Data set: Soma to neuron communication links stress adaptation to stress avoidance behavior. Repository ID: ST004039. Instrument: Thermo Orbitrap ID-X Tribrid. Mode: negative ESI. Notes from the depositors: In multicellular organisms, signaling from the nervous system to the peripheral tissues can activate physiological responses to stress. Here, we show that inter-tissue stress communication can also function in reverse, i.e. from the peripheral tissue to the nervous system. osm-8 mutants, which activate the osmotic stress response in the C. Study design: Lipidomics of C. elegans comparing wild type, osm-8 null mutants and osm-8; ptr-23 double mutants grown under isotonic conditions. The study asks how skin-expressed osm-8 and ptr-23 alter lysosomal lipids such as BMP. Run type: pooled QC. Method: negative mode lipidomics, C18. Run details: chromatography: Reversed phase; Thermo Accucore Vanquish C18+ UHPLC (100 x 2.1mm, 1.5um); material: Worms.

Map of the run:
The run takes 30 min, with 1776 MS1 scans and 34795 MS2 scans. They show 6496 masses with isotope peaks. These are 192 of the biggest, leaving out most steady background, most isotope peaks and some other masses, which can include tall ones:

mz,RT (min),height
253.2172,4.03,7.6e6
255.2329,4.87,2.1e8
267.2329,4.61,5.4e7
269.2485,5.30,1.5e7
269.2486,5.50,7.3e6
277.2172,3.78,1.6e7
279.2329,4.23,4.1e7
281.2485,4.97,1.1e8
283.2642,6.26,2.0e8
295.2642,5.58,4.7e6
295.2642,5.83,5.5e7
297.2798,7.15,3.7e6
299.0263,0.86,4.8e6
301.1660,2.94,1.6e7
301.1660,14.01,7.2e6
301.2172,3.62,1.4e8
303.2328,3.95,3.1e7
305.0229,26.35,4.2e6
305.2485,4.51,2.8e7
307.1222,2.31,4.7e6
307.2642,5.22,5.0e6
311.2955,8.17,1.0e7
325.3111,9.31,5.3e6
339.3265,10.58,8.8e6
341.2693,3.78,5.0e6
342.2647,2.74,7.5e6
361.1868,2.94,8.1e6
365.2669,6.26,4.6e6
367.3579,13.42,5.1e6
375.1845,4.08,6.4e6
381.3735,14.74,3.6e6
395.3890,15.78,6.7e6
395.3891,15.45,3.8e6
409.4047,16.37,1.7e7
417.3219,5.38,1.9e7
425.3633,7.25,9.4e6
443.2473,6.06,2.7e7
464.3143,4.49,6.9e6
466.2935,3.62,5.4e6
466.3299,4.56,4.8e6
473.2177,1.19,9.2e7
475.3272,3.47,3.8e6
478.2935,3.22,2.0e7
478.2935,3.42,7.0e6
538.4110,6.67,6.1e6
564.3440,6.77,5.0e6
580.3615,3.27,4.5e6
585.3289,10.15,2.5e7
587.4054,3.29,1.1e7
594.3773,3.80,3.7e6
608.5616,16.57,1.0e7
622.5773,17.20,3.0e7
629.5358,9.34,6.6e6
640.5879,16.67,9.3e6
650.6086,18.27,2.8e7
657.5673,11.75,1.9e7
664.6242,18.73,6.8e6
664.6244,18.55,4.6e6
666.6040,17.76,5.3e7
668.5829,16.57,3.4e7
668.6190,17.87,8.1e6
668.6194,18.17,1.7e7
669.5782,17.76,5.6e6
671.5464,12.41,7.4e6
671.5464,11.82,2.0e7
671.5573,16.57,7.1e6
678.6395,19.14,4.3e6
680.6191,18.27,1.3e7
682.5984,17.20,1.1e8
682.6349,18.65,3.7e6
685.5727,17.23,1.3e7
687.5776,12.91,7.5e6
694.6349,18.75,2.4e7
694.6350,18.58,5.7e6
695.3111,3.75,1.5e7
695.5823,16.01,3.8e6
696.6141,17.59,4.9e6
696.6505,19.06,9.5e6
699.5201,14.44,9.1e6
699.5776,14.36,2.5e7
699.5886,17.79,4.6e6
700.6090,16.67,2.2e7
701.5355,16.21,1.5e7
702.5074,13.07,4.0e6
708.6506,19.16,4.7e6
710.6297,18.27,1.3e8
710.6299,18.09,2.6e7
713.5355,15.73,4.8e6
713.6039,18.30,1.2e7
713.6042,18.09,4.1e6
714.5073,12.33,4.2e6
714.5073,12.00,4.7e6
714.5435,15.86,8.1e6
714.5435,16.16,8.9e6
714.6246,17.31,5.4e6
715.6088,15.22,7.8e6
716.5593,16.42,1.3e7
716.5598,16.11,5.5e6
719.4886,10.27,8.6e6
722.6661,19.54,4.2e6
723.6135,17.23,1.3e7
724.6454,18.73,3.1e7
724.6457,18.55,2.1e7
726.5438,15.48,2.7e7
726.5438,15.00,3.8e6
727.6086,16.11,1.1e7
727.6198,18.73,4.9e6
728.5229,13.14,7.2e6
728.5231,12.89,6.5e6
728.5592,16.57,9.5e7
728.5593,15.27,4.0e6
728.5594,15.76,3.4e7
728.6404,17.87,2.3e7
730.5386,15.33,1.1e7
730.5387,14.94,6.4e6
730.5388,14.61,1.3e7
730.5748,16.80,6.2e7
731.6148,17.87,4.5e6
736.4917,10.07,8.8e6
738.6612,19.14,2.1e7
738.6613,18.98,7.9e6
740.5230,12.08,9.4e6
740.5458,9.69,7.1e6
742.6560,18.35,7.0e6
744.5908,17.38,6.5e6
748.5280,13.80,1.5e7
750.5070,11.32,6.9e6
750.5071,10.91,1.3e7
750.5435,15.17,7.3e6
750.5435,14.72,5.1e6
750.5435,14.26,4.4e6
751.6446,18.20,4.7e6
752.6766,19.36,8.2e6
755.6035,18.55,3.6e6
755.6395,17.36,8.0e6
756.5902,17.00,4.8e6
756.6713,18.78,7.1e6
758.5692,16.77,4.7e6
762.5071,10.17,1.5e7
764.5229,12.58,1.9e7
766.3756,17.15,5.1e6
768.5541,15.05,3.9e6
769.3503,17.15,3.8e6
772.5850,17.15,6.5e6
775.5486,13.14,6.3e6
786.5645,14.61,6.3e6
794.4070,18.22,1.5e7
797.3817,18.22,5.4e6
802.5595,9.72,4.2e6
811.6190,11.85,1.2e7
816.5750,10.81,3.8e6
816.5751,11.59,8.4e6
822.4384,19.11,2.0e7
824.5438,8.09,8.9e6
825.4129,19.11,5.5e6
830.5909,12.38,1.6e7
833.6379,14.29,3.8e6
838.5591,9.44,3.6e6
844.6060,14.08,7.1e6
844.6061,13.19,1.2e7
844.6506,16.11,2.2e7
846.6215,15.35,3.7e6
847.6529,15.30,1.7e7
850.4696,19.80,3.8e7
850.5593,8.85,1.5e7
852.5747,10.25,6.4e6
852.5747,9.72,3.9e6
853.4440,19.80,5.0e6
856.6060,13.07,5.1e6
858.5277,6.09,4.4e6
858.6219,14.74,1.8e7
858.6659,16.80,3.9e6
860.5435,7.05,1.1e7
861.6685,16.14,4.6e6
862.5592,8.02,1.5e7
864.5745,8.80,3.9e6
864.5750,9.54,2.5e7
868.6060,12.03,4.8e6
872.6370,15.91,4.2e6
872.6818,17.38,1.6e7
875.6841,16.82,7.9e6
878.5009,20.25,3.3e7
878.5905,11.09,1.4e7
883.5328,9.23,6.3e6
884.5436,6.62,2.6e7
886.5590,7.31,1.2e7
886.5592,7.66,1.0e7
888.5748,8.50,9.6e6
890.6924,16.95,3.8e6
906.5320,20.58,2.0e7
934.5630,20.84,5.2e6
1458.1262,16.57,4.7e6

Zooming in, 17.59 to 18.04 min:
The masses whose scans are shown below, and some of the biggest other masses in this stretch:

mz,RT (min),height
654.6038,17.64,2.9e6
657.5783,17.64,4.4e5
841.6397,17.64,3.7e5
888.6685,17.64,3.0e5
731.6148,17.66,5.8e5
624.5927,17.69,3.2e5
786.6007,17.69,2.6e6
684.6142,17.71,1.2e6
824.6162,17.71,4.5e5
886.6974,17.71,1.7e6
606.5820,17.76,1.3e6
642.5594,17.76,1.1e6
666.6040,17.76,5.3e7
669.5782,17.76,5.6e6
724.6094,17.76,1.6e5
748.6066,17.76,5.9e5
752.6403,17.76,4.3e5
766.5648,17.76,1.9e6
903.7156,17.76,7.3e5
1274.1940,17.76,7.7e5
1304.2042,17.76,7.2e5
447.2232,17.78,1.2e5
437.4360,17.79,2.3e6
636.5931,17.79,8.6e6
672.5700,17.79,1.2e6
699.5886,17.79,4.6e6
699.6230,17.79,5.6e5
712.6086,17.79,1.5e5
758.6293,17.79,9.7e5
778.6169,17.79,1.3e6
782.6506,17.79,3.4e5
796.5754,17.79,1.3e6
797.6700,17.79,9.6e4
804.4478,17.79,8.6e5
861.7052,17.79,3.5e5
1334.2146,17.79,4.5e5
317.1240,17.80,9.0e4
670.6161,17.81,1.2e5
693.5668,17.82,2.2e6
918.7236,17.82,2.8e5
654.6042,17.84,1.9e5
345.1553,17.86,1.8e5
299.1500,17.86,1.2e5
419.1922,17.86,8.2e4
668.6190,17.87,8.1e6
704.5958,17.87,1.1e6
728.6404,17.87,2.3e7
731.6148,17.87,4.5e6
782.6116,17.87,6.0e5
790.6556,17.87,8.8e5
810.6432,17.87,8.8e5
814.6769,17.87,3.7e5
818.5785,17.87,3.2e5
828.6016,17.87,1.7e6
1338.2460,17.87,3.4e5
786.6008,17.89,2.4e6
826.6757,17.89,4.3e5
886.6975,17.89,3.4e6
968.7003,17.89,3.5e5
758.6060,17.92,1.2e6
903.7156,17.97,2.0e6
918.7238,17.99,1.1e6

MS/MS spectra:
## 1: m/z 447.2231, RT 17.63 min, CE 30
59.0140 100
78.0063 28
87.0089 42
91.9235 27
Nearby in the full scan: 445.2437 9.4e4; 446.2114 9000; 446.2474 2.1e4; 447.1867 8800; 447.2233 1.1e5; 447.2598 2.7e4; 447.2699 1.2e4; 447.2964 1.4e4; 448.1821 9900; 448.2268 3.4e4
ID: Composition C21H35O10-; not identified further.
Fragment ions:
  59.0140 = C2H3O2-
  87.0089 = C3H3O3-

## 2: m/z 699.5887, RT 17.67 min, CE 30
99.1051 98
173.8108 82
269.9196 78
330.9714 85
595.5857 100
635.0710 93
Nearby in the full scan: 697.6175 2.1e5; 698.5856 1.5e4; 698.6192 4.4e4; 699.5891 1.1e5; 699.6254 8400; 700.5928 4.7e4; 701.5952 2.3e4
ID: Likely inorganic or metal-containing ion.

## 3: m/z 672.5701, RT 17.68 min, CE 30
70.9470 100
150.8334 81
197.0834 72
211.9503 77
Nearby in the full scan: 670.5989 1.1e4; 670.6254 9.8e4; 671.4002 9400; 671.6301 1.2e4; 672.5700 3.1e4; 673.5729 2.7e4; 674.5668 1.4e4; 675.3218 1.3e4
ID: Likely inorganic or metal-containing ion.

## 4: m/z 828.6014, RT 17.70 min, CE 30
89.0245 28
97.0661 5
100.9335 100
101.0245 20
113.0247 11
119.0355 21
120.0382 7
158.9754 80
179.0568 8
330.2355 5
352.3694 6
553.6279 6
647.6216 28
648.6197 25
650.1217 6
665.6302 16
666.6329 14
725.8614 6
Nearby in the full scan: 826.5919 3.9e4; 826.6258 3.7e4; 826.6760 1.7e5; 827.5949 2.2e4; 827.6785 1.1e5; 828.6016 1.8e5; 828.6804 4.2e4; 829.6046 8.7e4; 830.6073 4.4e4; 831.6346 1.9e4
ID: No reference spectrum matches. Formula: undetermined.

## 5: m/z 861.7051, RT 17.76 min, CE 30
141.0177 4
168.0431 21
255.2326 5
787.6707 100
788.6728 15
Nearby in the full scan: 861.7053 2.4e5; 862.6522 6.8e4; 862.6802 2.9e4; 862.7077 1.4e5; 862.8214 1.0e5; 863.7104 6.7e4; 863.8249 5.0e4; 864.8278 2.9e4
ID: [M+CH3COO]- of SM 41:0;O2, C46H95N2O6P.
Fragment ions:
  168.0431 = C4H11NO4P-
  255.2326 = C16H31O2-
  787.6707 = C45H92N2O6P- (loss of C3H6O2)

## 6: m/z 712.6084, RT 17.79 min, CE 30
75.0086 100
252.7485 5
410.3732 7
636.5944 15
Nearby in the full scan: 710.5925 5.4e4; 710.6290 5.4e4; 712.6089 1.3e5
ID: Composition C42H82NO7-; not identified further. Another ion of the same compound would help confirm this.
Fragment ions:
  75.0086 = C2H3O3-
  636.5944 = C40H78NO4- (loss of C2H4O3)

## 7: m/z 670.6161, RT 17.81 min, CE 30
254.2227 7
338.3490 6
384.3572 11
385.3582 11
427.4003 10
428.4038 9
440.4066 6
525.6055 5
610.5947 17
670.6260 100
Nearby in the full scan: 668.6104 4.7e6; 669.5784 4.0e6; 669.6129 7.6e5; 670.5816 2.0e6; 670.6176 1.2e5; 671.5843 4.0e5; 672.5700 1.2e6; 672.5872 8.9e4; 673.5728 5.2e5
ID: Best ion formula, uncertain: C41H82NO5-. The selected precursor is its M+2 isotope peak. The spectrum may be mixed.

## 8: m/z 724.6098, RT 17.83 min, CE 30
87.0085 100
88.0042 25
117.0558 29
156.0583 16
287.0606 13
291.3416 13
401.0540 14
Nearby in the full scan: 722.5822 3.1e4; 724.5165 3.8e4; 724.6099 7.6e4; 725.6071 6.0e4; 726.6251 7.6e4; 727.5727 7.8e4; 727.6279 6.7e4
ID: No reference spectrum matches. Ranked ion formulas (unconfirmed): C43H82NO7-, score 0.71. If right, neutral C41H79NO5, [M+CH3COO]-. Assuming C43H82NO7-: peaks explained: 117.0558 C5H9O3-, 88.0042 C2H2NO3-, 87.0085 C3H3O3-.

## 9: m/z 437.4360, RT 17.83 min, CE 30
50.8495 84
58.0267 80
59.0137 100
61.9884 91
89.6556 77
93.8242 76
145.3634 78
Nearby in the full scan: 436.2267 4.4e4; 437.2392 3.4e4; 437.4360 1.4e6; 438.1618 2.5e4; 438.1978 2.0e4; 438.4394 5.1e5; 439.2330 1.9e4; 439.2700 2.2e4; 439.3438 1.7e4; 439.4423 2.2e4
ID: Best ion formula, uncertain: C29H57O2-. This scan alone may not settle the call. Much of the strong signal is not assigned to this ion.

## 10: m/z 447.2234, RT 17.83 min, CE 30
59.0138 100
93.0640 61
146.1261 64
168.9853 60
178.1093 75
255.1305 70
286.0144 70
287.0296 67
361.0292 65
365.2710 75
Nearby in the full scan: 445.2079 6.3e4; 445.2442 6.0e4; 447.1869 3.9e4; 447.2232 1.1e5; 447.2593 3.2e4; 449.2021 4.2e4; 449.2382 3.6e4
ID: Best ion formula, uncertain: C21H35O10-. This scan alone may not settle the call. Much of the strong signal is not assigned to this ion.

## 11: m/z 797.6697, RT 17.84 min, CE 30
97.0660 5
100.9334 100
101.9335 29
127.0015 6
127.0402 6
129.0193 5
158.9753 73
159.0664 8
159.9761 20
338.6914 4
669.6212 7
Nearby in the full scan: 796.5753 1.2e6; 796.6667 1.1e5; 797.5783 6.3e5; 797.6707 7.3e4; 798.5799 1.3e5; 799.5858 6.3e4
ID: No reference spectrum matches. Formula: undetermined. The spectrum may be mixed.

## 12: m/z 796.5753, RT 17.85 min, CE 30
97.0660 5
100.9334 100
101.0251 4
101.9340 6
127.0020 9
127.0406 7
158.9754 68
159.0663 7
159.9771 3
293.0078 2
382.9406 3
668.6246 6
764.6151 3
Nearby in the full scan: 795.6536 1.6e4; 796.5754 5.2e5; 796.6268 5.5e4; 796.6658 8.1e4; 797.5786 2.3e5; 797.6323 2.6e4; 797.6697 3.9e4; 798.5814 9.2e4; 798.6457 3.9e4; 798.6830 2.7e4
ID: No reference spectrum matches. Formula: undetermined.

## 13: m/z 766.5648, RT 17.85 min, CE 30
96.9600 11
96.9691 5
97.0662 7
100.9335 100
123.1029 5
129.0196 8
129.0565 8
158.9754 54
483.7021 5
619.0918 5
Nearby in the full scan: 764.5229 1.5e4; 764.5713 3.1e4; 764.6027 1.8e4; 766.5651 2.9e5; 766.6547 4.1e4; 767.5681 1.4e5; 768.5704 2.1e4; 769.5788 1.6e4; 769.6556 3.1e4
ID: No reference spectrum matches. Formula: undetermined.

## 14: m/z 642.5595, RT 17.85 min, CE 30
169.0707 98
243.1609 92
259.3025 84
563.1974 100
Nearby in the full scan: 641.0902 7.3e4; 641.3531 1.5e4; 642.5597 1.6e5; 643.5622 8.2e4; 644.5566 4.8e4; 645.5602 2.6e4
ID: Composition C39H77ClNO3-; not identified further. Another ion of the same compound would help confirm this. Much of the strong signal is not assigned to this ion.

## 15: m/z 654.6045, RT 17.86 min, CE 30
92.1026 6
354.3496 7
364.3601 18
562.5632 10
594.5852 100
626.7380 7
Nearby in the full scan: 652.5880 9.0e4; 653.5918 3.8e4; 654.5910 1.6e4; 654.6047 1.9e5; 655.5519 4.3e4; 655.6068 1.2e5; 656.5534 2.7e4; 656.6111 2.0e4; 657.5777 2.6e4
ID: Composition C40H80NO5-; not identified further.

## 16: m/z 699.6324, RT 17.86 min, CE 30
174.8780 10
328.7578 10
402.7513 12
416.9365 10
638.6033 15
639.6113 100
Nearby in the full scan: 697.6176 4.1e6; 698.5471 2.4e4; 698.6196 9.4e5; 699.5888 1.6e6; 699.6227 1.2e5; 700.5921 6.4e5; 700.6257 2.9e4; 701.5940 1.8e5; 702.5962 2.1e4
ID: Likely inorganic or metal-containing ion.

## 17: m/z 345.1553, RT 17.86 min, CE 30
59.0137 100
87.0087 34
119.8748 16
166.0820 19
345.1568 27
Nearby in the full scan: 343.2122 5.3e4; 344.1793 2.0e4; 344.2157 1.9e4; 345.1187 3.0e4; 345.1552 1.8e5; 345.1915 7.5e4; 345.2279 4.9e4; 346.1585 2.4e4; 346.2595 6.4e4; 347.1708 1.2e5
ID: Best ion formula, uncertain: C16H25O8-.
Fragment ions:
  59.0137 = C2H3O2-
  87.0087 = C3H3O3-
  345.1568 = C16H25O8- (precursor)

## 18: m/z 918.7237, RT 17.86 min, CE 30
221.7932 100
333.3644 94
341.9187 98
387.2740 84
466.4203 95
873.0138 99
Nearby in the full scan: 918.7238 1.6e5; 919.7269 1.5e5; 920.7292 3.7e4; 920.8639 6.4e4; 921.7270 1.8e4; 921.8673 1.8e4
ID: Composition C51H100NO12-; not identified further. This scan alone may not settle the call. Much of the strong signal is not assigned to this ion.

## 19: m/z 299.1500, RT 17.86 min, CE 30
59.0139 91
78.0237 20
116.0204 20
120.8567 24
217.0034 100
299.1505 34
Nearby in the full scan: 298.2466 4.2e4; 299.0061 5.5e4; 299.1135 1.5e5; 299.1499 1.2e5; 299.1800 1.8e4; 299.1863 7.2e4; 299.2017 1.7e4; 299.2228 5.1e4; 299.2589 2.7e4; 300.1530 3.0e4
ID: Best ion formula, uncertain: C15H23O6-. Another ion of the same compound would help confirm this. The spectrum may be mixed.

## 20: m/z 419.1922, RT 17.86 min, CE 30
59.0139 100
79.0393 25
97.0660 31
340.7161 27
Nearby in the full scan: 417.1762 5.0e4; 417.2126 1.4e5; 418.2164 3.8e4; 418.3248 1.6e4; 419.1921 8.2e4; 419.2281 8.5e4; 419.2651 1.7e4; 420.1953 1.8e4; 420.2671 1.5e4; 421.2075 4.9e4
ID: Composition C19H31O10-; not identified further. This scan alone may not settle the call. The spectrum may be mixed.
Fragment ions:
  59.0139 = C2H3O2-
  79.0393 = C2H7O3-
  97.0660 = C6H9O-

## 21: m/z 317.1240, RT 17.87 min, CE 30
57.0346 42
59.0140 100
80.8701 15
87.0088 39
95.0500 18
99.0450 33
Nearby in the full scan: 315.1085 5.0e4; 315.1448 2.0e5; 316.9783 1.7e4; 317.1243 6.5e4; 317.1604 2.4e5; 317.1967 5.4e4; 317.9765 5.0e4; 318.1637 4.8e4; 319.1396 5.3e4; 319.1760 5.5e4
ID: Best ion formula, uncertain: C14H21O8-. The spectrum may be mixed.
Fragment ions:
  57.0346 = C3H5O-
  59.0140 = C2H3O2-
  87.0088 = C3H3O3-
  95.0500 = C6H7O-
  99.0450 = C5H7O2-

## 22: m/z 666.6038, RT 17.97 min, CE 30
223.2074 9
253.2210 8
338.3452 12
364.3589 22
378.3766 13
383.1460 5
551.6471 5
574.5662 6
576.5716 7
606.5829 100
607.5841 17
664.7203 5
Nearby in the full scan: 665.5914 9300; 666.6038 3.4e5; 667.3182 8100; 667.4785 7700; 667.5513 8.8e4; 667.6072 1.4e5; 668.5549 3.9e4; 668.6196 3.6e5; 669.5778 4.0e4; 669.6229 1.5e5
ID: Appears at about the same time as scan 6, and together they fit one molecule, C41H81NO5, as [M+HCOO]- there and [M-H]- here. That would make the ion C41H80NO5-.
Fragment ions:
  223.2074 = C15H27O-
  364.3589 = C24H46NO-
  576.5716 = C38H74NO2- (loss of C3H6O3)
  606.5829 = C39H76NO3- (loss of C2H4O2)

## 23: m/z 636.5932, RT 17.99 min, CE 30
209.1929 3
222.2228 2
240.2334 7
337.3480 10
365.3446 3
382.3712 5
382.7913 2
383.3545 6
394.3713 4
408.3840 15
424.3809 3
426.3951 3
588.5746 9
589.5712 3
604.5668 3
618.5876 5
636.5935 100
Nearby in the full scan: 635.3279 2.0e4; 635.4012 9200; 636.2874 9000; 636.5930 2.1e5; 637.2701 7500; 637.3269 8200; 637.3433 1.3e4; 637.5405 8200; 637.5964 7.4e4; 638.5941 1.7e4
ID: Likely formula C40H79NO4 ([M-H]-, ion C40H78NO4-).

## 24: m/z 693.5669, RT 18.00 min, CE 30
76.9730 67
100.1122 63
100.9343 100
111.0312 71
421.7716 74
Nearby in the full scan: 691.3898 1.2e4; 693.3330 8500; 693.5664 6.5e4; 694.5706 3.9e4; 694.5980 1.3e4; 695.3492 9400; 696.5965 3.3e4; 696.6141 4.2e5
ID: Likely inorganic or metal-containing ion.

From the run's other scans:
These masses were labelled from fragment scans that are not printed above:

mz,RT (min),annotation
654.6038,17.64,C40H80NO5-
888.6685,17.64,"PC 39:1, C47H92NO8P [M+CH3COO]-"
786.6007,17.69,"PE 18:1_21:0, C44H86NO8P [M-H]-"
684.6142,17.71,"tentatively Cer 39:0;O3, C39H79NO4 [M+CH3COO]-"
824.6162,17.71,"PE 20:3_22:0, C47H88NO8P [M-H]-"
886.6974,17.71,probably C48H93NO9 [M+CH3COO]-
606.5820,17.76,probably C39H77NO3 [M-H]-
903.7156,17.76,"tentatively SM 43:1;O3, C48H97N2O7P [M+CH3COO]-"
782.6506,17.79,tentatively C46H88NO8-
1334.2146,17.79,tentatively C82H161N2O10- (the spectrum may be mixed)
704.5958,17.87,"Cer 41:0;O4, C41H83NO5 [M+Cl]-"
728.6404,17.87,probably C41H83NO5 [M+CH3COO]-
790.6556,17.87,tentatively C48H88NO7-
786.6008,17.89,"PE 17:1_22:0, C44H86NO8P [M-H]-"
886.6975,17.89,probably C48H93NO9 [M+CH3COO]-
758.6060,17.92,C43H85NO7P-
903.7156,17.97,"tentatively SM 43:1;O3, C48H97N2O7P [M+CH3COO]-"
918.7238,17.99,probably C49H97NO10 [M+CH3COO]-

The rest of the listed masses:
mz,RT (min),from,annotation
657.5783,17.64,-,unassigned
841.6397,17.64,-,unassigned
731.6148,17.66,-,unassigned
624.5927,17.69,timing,probably [M-H]- of the molecule that gives 684.6142 (tentatively Cer 39:0;O3)
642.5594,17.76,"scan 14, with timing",probably [M+Cl]- of the molecule that gives 606.5820 (C39H77NO3)
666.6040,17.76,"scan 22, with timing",probably [M-H]- of the molecule that gives 712.6086 (C41H81NO5)
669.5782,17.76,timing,probably [M+NO3]- of the molecule that gives 606.5820 (C39H77NO3)
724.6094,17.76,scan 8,unassigned
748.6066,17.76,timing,probably [M-H+CH3COONa]- of the molecule that gives 712.6086 (C41H81NO5)
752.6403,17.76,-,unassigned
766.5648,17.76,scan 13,unassigned
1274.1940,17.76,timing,probably [2M-H]- of the molecule that gives 636.5931 (C40H79NO4)
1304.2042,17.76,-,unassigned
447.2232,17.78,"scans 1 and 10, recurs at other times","C21H35O10- (perhaps background, or a peak's tail)"
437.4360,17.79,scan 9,tentatively C29H57O2- (the spectrum may be mixed)
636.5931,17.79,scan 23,probably C40H79NO4 [M-H]-
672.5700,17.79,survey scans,probably an isotope peak of 669.5782
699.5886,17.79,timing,probably [M+NO3]- of the molecule that gives 636.5931 (C40H79NO4)
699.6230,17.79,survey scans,probably an isotope peak of 696.6142
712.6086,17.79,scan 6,"probably C42H82NO7-, which with 666.6040 and 748.6066 fits [M+HCOO]- of C41H81NO5"
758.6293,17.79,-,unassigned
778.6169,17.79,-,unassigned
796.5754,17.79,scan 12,unassigned
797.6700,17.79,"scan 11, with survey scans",probably an isotope peak of 796.6660
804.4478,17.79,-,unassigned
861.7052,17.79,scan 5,"SM 41:0;O2, C46H95N2O6P [M+CH3COO]-"
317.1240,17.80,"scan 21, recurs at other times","tentatively C14H21O8- (the spectrum may be mixed) (perhaps background, or a peak's tail)"
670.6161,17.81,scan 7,perhaps an isotope peak of C41H82NO5-
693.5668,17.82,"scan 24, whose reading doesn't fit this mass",unassigned
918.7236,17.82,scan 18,probably C51H100NO12- (the spectrum may be mixed)
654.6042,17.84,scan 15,probably C40H80NO5-
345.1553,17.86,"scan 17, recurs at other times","tentatively C16H25O8- (perhaps background, or a peak's tail)"
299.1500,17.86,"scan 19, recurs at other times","tentatively C15H23O6- (the spectrum may be mixed) (perhaps background, or a peak's tail)"
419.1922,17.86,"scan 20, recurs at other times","probably C19H31O10- (the spectrum may be mixed) (perhaps background, or a peak's tail)"
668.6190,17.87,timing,probably [M-H]- of the molecule that gives 704.5958 (Cer 41:0;O4)
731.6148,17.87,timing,probably [M+NO3]- of the molecule that gives 704.5958 (Cer 41:0;O4)
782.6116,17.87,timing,probably [M+CF3COO]- of the molecule that gives 704.5958 (Cer 41:0;O4)
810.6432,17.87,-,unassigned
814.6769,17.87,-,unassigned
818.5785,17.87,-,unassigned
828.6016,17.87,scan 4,unassigned
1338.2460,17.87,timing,probably [2M-H]- of the molecule that gives 704.5958 (Cer 41:0;O4)
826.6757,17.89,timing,probably [M-H]- of the molecule that gives 886.6975 (C48H93NO9)
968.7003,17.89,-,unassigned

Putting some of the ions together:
- At 17.71 min, 2 masses probably come from one molecule, tentatively Cer 39:0;O3 (C39H79NO4): 684.6142 [M+CH3COO]- and 624.5927 [M-H]-.
- At 17.76 min, 3 masses probably come from one molecule, C39H77NO3: 606.5820 [M-H]-, 642.5594 [M+Cl]- and 669.5782 [M+NO3]-.
- At 17.79 min, 3 masses probably come from one molecule, C40H79NO4: 636.5931 [M-H]-, 699.5886 [M+NO3]- and 1274.1940 [2M-H]-.
- At 17.79 min, 3 masses probably come from one molecule, C41H81NO5: 712.6086 [M+HCOO]-, 666.6040 [M-H]- and 748.6066 [M-H+CH3COONa]-.
- At 17.87 min, 5 masses probably come from one molecule, Cer 41:0;O4 (C41H83NO5): 704.5958 [M+Cl]-, 668.6190 [M-H]-, 731.6148 [M+NO3]-, 782.6116 [M+CF3COO]- and 1338.2460 [2M-H]-.
- At 17.89 min, 2 masses probably come from one molecule, C48H93NO9: 886.6975 [M+CH3COO]- and 826.6757 [M-H]-.